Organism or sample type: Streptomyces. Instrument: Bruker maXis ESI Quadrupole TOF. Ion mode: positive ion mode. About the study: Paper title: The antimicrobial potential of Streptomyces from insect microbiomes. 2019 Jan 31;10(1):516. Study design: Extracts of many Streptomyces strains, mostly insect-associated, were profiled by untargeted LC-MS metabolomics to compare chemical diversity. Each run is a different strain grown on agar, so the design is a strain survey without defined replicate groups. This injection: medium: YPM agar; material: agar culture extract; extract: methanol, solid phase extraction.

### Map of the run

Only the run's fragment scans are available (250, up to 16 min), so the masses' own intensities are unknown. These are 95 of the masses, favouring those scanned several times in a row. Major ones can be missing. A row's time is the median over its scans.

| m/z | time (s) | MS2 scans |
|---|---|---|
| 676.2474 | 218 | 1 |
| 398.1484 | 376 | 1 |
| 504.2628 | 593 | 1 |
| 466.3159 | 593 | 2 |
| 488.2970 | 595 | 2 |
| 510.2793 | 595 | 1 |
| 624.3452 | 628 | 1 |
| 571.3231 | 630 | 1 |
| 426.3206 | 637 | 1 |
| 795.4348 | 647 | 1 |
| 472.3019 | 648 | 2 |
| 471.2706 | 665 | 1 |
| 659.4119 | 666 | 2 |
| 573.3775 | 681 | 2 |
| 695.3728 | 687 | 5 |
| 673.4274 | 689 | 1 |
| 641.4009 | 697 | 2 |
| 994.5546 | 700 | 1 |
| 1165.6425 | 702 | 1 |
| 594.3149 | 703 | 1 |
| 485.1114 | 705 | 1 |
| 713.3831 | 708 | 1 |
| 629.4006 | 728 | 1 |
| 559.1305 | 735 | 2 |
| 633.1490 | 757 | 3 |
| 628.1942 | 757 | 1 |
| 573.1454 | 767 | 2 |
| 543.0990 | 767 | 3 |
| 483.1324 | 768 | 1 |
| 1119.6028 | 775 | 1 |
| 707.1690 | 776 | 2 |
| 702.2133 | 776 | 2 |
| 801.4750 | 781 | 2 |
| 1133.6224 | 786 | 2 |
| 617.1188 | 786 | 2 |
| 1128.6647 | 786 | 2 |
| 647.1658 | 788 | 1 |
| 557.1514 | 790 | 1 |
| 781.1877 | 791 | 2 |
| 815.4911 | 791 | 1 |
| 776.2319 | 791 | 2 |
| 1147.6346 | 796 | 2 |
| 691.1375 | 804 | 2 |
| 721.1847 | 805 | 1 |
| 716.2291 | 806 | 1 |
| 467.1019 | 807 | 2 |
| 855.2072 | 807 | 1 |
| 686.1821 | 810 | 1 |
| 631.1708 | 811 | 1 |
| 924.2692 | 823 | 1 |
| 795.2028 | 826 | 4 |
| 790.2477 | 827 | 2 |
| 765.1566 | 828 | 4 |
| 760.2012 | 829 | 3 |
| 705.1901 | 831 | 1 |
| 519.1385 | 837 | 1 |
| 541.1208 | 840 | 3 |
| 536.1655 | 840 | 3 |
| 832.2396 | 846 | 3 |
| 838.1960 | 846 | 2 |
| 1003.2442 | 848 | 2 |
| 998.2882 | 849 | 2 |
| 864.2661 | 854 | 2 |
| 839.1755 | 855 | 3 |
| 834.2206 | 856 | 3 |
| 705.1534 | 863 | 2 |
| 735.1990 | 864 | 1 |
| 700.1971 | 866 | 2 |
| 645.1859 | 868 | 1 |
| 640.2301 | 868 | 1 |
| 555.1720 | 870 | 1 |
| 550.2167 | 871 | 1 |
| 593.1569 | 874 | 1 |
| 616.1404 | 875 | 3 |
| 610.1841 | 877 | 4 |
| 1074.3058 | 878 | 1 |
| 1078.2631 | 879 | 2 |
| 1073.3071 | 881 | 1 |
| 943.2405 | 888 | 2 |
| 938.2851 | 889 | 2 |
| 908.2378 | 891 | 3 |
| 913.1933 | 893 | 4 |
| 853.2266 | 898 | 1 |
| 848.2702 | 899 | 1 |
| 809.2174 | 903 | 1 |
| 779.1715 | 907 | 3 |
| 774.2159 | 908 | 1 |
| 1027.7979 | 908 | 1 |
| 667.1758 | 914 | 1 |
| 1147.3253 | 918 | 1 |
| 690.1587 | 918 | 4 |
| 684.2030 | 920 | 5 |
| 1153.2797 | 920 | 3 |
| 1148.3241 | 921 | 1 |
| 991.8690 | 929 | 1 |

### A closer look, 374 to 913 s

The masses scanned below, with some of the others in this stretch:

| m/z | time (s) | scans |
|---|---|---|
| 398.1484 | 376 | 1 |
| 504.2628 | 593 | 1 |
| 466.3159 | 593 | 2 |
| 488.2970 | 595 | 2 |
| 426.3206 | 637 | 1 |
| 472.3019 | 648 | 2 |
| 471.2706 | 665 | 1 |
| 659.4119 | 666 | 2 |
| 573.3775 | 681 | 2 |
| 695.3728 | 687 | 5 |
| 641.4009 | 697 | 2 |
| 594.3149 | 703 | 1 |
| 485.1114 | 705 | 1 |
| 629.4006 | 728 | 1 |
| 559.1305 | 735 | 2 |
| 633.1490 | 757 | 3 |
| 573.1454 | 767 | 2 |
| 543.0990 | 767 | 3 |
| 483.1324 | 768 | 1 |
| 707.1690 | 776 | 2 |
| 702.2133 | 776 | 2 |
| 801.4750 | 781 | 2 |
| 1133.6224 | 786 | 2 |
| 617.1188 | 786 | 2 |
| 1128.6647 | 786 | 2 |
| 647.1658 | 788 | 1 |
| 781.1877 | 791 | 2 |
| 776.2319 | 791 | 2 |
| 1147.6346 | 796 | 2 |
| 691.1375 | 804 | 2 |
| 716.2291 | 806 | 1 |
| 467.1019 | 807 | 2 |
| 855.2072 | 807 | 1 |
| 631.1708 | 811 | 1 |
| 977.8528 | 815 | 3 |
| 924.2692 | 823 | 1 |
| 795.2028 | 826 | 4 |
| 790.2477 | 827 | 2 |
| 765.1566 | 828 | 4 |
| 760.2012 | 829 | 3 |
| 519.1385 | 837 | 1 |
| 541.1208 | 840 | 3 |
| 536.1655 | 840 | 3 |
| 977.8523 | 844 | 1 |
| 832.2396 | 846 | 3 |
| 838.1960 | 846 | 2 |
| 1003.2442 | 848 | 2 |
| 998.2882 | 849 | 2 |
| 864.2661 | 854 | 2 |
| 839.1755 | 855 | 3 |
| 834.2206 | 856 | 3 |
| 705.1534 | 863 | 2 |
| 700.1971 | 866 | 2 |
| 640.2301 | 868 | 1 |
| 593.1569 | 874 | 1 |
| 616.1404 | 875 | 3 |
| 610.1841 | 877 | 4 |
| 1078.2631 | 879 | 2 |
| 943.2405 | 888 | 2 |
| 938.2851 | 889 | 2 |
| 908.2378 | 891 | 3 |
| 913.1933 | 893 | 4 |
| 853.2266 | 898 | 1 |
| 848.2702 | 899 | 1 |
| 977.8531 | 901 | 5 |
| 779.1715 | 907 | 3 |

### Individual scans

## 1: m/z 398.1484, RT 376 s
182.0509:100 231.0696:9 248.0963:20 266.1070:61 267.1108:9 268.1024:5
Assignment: [M+H]+ of C16H23N5O5S; best candidate, uncertain: 2-Methylthioribosyl-trans-zeatin, CSc1nc(NCC=C(C)CO)c2ncn(C3OC(CO)C(O)C3O)c2n1. (p = 0.70).
Structure candidates for C16H23N5O5S [M+H]+, most likely first: 2-Methylthioribosyl-trans-zeatin, CSc1nc(NCC=C(C)CO)c2ncn(C3OC(CO)C(O)C3O)c2n1 70% | other 30%

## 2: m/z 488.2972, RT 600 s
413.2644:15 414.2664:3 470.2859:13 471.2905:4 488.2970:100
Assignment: Likely glycocholic acid, CC(CCC(=O)NCC(=O)O)C1CCC2C3C(O)CC4CC(O)CCC4(C)C3CC(O)C12C or a close isomer (C26H43NO6, [M+Na]+). (p = 0.81).
Annotated peaks: 413.2644 C24H38NaO4+ (loss of C2H5NO2) | 470.2859 C26H41NNaO5+ (loss of H2O) | 488.2970 precursor
Structure candidates for C26H43NO6 [M+Na]+, most likely first: glycocholic acid, CC(CCC(=O)NCC(=O)O)C1CCC2C3C(O)CC4CC(O)CCC4(C)C3CC(O)C12C 39% | CC(CCC(=O)NCC(=O)O)C1CCC2C3CC(O)C4CC(O)CCC4(C)C3CC(O)C12C 11% | CC(CCC(=O)NCC(=O)O)C1CCC2C3(O)CCC4CC(O)CCC4(C)C3CC(O)C12C 5% | other 45%

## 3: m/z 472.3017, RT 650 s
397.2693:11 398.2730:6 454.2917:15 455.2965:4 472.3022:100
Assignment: [M+Na]+ of C26H43NO5; best candidate, uncertain: glycodeoxycholic acid, CC(CCC(=O)NCC(=O)O)C1CCC2C3CCC4CC(O)CCC4(C)C3CC(O)C12C. (p = 0.68).
Annotated peaks: 397.2693 C24H38NaO3+ (loss of C2H5NO2) | 398.2730 C25H36NO3+ | 454.2917 C26H41NNaO4+ (loss of H2O) | 472.3022 precursor
Structure candidates for C26H43NO5 [M+Na]+, most likely first: glycodeoxycholic acid, CC(CCC(=O)NCC(=O)O)C1CCC2C3CCC4CC(O)CCC4(C)C3CC(O)C12C 68% | Glycoursodeoxycholic acid, CC(CCC(=O)NCC(=O)O)C1CCC2C3C(O)CC4CC(O)CCC4(C)C3CCC12C 4% | Glycohyodeoxycholic acid, CC(CCC(=O)NCC(=O)O)C1CCC2C3CC(O)C4CC(O)CCC4(C)C3CCC12C 4% | other 24%

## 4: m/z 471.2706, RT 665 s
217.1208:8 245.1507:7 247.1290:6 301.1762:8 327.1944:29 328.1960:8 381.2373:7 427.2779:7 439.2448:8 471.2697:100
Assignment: Ion formula probably C26H40NaO6+. (p = 0.88).
Annotated peaks: 245.1507 C14H22NaO2+ | 247.1290 C13H20NaO3+ | 301.1762 C17H26NaO3+ (loss of C9H14O3) | 381.2373 C23H34NaO3+ (loss of C3H6O3) | 439.2448 C25H36NaO5+ (loss of CH4O) | 471.2697 precursor

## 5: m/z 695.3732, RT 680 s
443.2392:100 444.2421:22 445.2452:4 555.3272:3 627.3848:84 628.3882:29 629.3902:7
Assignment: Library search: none. Ranked ion formulas (unconfirmed): C33H60O13P+, score 0.12.

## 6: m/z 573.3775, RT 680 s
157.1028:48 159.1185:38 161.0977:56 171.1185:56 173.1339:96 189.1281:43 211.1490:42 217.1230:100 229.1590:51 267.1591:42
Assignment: Ion formula probably C34H53O7+. (p = 0.54).
Annotated peaks: 157.1028 C12H13+ | 159.1185 C12H15+ | 161.0977 C11H13O+ | 171.1185 C13H15+ | 173.1339 C13H17+ | 189.1281 C13H17O+ | 211.1490 C16H19+ | 217.1230 C14H17O2+ | 229.1590 C16H21O+ | 267.1591 C15H23O4+

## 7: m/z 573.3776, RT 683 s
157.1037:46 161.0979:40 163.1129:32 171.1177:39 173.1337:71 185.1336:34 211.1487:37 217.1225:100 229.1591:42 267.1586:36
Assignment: Ion formula probably C34H53O7+. (p = 0.54).
Annotated peaks: 161.0979 C11H13O+ | 163.1129 C11H15O+ | 171.1177 C13H15+ | 173.1337 C13H17+ | 185.1336 C14H17+ | 211.1487 C16H19+ | 217.1225 C14H17O2+ | 229.1591 C16H21O+ | 267.1586 C15H23O4+

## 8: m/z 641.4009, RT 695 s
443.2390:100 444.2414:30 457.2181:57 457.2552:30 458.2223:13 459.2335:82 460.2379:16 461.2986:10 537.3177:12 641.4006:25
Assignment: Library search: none. Ranked ion formulas (unconfirmed): C33H57N2O10+, score 0.14.

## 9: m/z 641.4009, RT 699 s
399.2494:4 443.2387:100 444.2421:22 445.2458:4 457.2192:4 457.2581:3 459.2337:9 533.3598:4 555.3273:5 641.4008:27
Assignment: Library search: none. Ranked ion formulas (unconfirmed): C33H57N2O10+, score 0.11.

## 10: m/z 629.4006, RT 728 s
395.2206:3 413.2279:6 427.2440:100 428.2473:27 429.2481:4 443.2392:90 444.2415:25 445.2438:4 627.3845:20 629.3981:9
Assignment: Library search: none. Ranked ion formulas (unconfirmed): C32H57N2O10+, score 0.15.

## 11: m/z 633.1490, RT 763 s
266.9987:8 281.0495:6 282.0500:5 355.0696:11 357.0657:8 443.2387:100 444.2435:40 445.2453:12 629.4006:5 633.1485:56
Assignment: Reads as siloxane background ion. A better scan would help confirm this. (p = 0.93)

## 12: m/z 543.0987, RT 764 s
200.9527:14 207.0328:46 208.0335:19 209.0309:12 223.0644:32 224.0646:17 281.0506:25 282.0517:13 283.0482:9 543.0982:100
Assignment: Reads as siloxane background ion. (p = 0.95)

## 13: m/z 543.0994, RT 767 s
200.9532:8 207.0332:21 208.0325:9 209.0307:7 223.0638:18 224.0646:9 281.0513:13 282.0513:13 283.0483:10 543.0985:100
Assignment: Reads as siloxane background ion. (p = 0.95)

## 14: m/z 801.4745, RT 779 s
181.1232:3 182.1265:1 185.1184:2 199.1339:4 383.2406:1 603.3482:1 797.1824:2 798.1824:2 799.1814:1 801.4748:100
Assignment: Likely formula C43H70O12 ([M+Na]+, ion C43H70NaO12+). (p = 0.74).
Annotated peaks: 181.1232 C11H17O2+ | 185.1184 C10H17O3+ | 199.1339 C11H19O3+ | 801.4748 precursor
Structure candidates for C43H70O12 [M+Na]+, most likely first: Trinactin, CCC1CC2CCC(O2)C(C)C(=O)OC(CC)CC2CCC(O2)C(C)C(=O)OC(CC)CC2CCC(O2)C(C)C(=O)OC(C)CC2CCC(O2)C(C)C(=O)O1 21% | CCC1CC2CCC(O2)C(C)C(=O)OC(C)CC2CCC(O2)C(C)C(=O)OC(C(C)C)CC2CCC(O2)C(C)C(=O)OC(C)CC2CCC(O2)C(C)C(=O)O1 15% | CCC1CC2CCC(O2)C(C)C(=O)OC(C)CC2CCC(O2)C(C)C(=O)OC(C)CC2CCC(O2)C(C)C(=O)OC(C(C)C)CC2CCC(O2)C(C)C(=O)O1 (in silico) 3% | other 61%

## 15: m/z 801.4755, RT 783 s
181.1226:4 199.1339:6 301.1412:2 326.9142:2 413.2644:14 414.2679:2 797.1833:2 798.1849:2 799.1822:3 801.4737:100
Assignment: Likely formula C43H70O12 ([M+Na]+, ion C43H70NaO12+). A better scan would help confirm this. (p = 0.72).
Annotated peaks: 199.1339 C11H19O3+ | 413.2644 C24H38NaO4+ | 801.4737 precursor
Structure candidates for C43H70O12 [M+Na]+, most likely first: Trinactin, CCC1CC2CCC(O2)C(C)C(=O)OC(CC)CC2CCC(O2)C(C)C(=O)OC(CC)CC2CCC(O2)C(C)C(=O)OC(C)CC2CCC(O2)C(C)C(=O)O1 15% | CCC1CC2CCC(O2)C(C)C(=O)OC(C)CC2CCC(O2)C(C)C(=O)OC(C(C)C)CC2CCC(O2)C(C)C(=O)OC(C)CC2CCC(O2)C(C)C(=O)O1 11% | other 74%

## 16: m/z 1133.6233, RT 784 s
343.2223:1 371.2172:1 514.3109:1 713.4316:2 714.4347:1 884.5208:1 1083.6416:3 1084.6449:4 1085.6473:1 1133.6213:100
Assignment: The ion is C54H90N6NaO18+. This ion alone may not settle the call.

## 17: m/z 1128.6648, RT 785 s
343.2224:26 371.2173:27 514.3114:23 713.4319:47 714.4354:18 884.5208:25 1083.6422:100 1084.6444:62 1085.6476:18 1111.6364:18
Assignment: [M+NH4]+ of C54H90N6O18; best candidate, uncertain: valinomycin, CC1OC(=O)C(C(C)C)N=C(O)C(C(C)C)OC(=O)C(C(C)C)N=C(O)C(C)OC(=O)C(C(C)C)N=C(O)C(C(C)C)OC(=O)C(C(C)C)N=C(O)C(C)OC(=O)C(C(C)C)N=C(O)C(C(C)C)OC(=O)C(C(C)C)N=C1O. (p = 0.57).
Annotated peaks: 1083.6422 C53H91N6O17+ (loss of CH3NO) | 1084.6444 C52H90N7O17+ (loss of C2H4O) | 1111.6364 C54H91N6O18+ (loss of NH3)
Structure candidates for C54H90N6O18 [M+NH4]+, most likely first: valinomycin, CC1OC(=O)C(C(C)C)N=C(O)C(C(C)C)OC(=O)C(C(C)C)N=C(O)C(C)OC(=O)C(C(C)C)N=C(O)C(C(C)C)OC(=O)C(C(C)C)N=C(O)C(C)OC(=O)C(C(C)C)N=C(O)C(C(C)C)OC(=O)C(C(C)C)N=C1O 57% | CC1OC(=O)C(C(C)C)NC(=O)C(C(C)C)NC(=O)C(C(C)C)OC(=O)C(C)OC(=O)C(C(C)C)NC(=O)C(C(C)C)OC(=O)C(C(C)C)NC(=O)C(C)OC(=O)C(C(C)C)NC(=O)C(C(C)C)OC(=O)C(C(C)C)NC1=O 38% | other 5%

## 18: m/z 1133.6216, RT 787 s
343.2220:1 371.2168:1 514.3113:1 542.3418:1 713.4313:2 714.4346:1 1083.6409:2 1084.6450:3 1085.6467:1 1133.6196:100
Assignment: Comes out with scan 17, and together they fit one molecule, C54H90N6O18, as [M+NH4]+ there and [M+Na]+ here. The ion is then C54H90N6NaO18+.

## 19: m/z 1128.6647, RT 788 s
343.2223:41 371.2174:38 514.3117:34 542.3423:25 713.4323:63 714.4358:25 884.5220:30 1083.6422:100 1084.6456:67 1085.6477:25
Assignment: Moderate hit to valinomycin, CC1OC(=O)C(C(C)C)NC(=O)C(C(C)C)OC(=O)C(C(C)C)NC(=O)C(C)OC(=O)C(C(C)C)NC(=O)C(C(C)C)OC(=O)C(C(C)C)NC(=O)C(C)OC(=O)C(C(C)C)NC(=O)C(C(C)C)OC(=O)C(C(C)C)NC1=O; C54H90N6O18 as [M+NH4]+. The formula is firmer than the structure.
Annotated peaks: 1083.6422 C53H91N6O17+ (loss of CH3NO) | 1084.6456 C52H90N7O17+ (loss of C2H4O)

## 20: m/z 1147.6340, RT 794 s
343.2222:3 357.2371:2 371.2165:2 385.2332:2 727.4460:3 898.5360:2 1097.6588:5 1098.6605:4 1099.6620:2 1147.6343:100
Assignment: Likely formula C55H92N6O18 ([M+Na]+, ion C55H92N6NaO18+). This ion alone may not settle the call. (p = 0.72)

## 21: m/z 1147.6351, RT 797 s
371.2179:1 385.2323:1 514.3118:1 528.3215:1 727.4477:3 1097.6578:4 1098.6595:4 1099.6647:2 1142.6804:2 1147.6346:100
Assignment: Likely formula C55H92N6O18 ([M+Na]+, ion C55H92N6NaO18+). This ion alone may not settle the call. (p = 0.71).
Annotated peaks: 1098.6595 C54H92N5O18+ (loss of CNNa) | 1147.6346 precursor

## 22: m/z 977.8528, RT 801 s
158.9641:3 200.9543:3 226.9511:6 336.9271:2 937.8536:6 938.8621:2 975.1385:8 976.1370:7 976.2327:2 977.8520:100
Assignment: Reads as siloxane background ion. A better scan would help confirm this. (p = 0.93)

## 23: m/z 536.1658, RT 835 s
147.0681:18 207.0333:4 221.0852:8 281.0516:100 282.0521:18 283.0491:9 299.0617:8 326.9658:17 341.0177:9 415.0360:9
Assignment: Reads as siloxane background ion. (p = 0.95)

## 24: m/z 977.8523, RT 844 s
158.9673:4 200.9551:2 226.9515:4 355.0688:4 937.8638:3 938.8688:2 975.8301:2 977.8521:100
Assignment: Reads as siloxane background ion. A better scan would help confirm this. (p = 0.93)

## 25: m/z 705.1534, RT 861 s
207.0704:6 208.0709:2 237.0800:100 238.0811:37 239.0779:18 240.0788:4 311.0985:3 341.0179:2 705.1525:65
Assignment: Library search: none. Ranked ion formulas (unconfirmed): C22H33N4O22+, score 0.09.

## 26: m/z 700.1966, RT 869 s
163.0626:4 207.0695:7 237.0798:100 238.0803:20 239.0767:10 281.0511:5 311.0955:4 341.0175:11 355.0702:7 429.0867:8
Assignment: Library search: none. Ranked ion formulas (unconfirmed): C37H34NO13+, score 0.09.

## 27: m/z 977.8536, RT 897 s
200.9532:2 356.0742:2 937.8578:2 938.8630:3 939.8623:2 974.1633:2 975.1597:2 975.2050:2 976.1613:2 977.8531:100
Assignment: Reads as siloxane background ion. A better scan would help confirm this. (p = 0.93)

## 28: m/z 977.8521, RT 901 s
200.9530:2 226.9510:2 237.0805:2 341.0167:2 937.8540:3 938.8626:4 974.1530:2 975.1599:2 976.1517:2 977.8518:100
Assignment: Reads as siloxane background ion. A better scan would help confirm this. (p = 0.93)

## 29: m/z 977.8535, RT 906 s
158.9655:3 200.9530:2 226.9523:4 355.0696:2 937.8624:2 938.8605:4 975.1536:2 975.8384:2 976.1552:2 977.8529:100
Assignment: Reads as siloxane background ion. A better scan would help confirm this. (p = 0.93)

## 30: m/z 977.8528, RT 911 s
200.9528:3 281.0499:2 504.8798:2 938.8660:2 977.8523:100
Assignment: Reads as siloxane background ion. A better scan would help confirm this. (p = 0.93)

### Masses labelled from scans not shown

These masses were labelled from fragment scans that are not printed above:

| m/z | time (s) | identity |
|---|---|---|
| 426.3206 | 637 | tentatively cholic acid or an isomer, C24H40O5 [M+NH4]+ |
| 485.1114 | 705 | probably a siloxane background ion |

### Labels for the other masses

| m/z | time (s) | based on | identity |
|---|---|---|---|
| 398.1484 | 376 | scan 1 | tentatively 2-Methylthioribosyl-trans-zeatin, C16H23N5O5S [M+H]+ |
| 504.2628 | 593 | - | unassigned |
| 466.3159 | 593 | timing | probably [M+H]+ of the molecule that gives 488.2970 (likely glycocholic acid or an isomer) |
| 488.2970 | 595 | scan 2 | likely glycocholic acid or an isomer, C26H43NO6 [M+Na]+ |
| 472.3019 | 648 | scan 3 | tentatively glycodeoxycholic acid, C26H43NO5 [M+Na]+ |
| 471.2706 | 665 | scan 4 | tentatively C26H40NaO6+ |
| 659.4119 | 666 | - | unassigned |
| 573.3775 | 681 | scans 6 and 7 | tentatively C34H53O7+ |
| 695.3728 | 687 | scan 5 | unassigned |
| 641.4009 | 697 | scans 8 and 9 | unassigned |
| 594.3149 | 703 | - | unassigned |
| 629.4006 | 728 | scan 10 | unassigned |
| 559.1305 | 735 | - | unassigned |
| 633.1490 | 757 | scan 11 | probably a siloxane background ion |
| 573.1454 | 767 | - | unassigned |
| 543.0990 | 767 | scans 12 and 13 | probably a siloxane background ion |
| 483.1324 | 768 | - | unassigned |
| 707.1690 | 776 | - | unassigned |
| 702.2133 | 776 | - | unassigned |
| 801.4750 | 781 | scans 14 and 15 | probably C43H70O12 [M+Na]+ |
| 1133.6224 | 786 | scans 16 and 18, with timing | probably [M+Na]+ of the molecule that gives 1128.6647 (tentatively valinomycin) |
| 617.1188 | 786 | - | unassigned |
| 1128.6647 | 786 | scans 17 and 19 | tentatively valinomycin, C54H90N6O18 [M+NH4]+ |
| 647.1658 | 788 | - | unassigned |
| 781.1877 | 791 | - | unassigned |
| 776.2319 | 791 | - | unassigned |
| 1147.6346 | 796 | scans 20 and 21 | probably C55H92N6O18 [M+Na]+ |
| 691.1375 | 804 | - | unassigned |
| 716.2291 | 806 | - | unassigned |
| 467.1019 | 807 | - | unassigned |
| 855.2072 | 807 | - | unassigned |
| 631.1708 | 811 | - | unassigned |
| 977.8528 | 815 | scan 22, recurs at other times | probably a siloxane background ion (perhaps background, or a peak's tail) |
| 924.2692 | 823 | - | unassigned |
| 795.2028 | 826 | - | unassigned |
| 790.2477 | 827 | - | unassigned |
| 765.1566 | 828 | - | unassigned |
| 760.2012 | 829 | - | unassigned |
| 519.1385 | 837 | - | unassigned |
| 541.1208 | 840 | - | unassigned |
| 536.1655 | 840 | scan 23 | probably a siloxane background ion |
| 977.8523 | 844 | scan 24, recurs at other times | probably a siloxane background ion (perhaps background, or a peak's tail) |
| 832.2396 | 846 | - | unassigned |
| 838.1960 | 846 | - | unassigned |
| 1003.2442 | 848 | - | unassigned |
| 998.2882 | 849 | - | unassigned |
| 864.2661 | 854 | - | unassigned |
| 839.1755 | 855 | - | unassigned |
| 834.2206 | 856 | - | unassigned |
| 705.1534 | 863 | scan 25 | unassigned |
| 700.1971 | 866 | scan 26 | unassigned |
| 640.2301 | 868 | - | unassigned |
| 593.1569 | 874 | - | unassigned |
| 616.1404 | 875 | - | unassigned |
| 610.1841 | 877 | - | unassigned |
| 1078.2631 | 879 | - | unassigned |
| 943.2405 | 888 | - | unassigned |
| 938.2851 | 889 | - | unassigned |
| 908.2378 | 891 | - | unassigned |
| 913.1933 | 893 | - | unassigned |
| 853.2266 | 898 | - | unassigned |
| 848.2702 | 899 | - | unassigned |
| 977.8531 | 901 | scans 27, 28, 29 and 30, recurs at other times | probably a siloxane background ion (perhaps background, or a peak's tail) |
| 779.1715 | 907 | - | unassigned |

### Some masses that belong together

- At 595 s, 2 masses probably come from one molecule, likely glycocholic acid or an isomer (C26H43NO6): 488.2970 [M+Na]+ and 466.3159 [M+H]+.
- At 786 s, 2 masses probably come from one molecule, tentatively valinomycin (C54H90N6O18): 1128.6647 [M+NH4]+ and 1133.6224 [M+Na]+.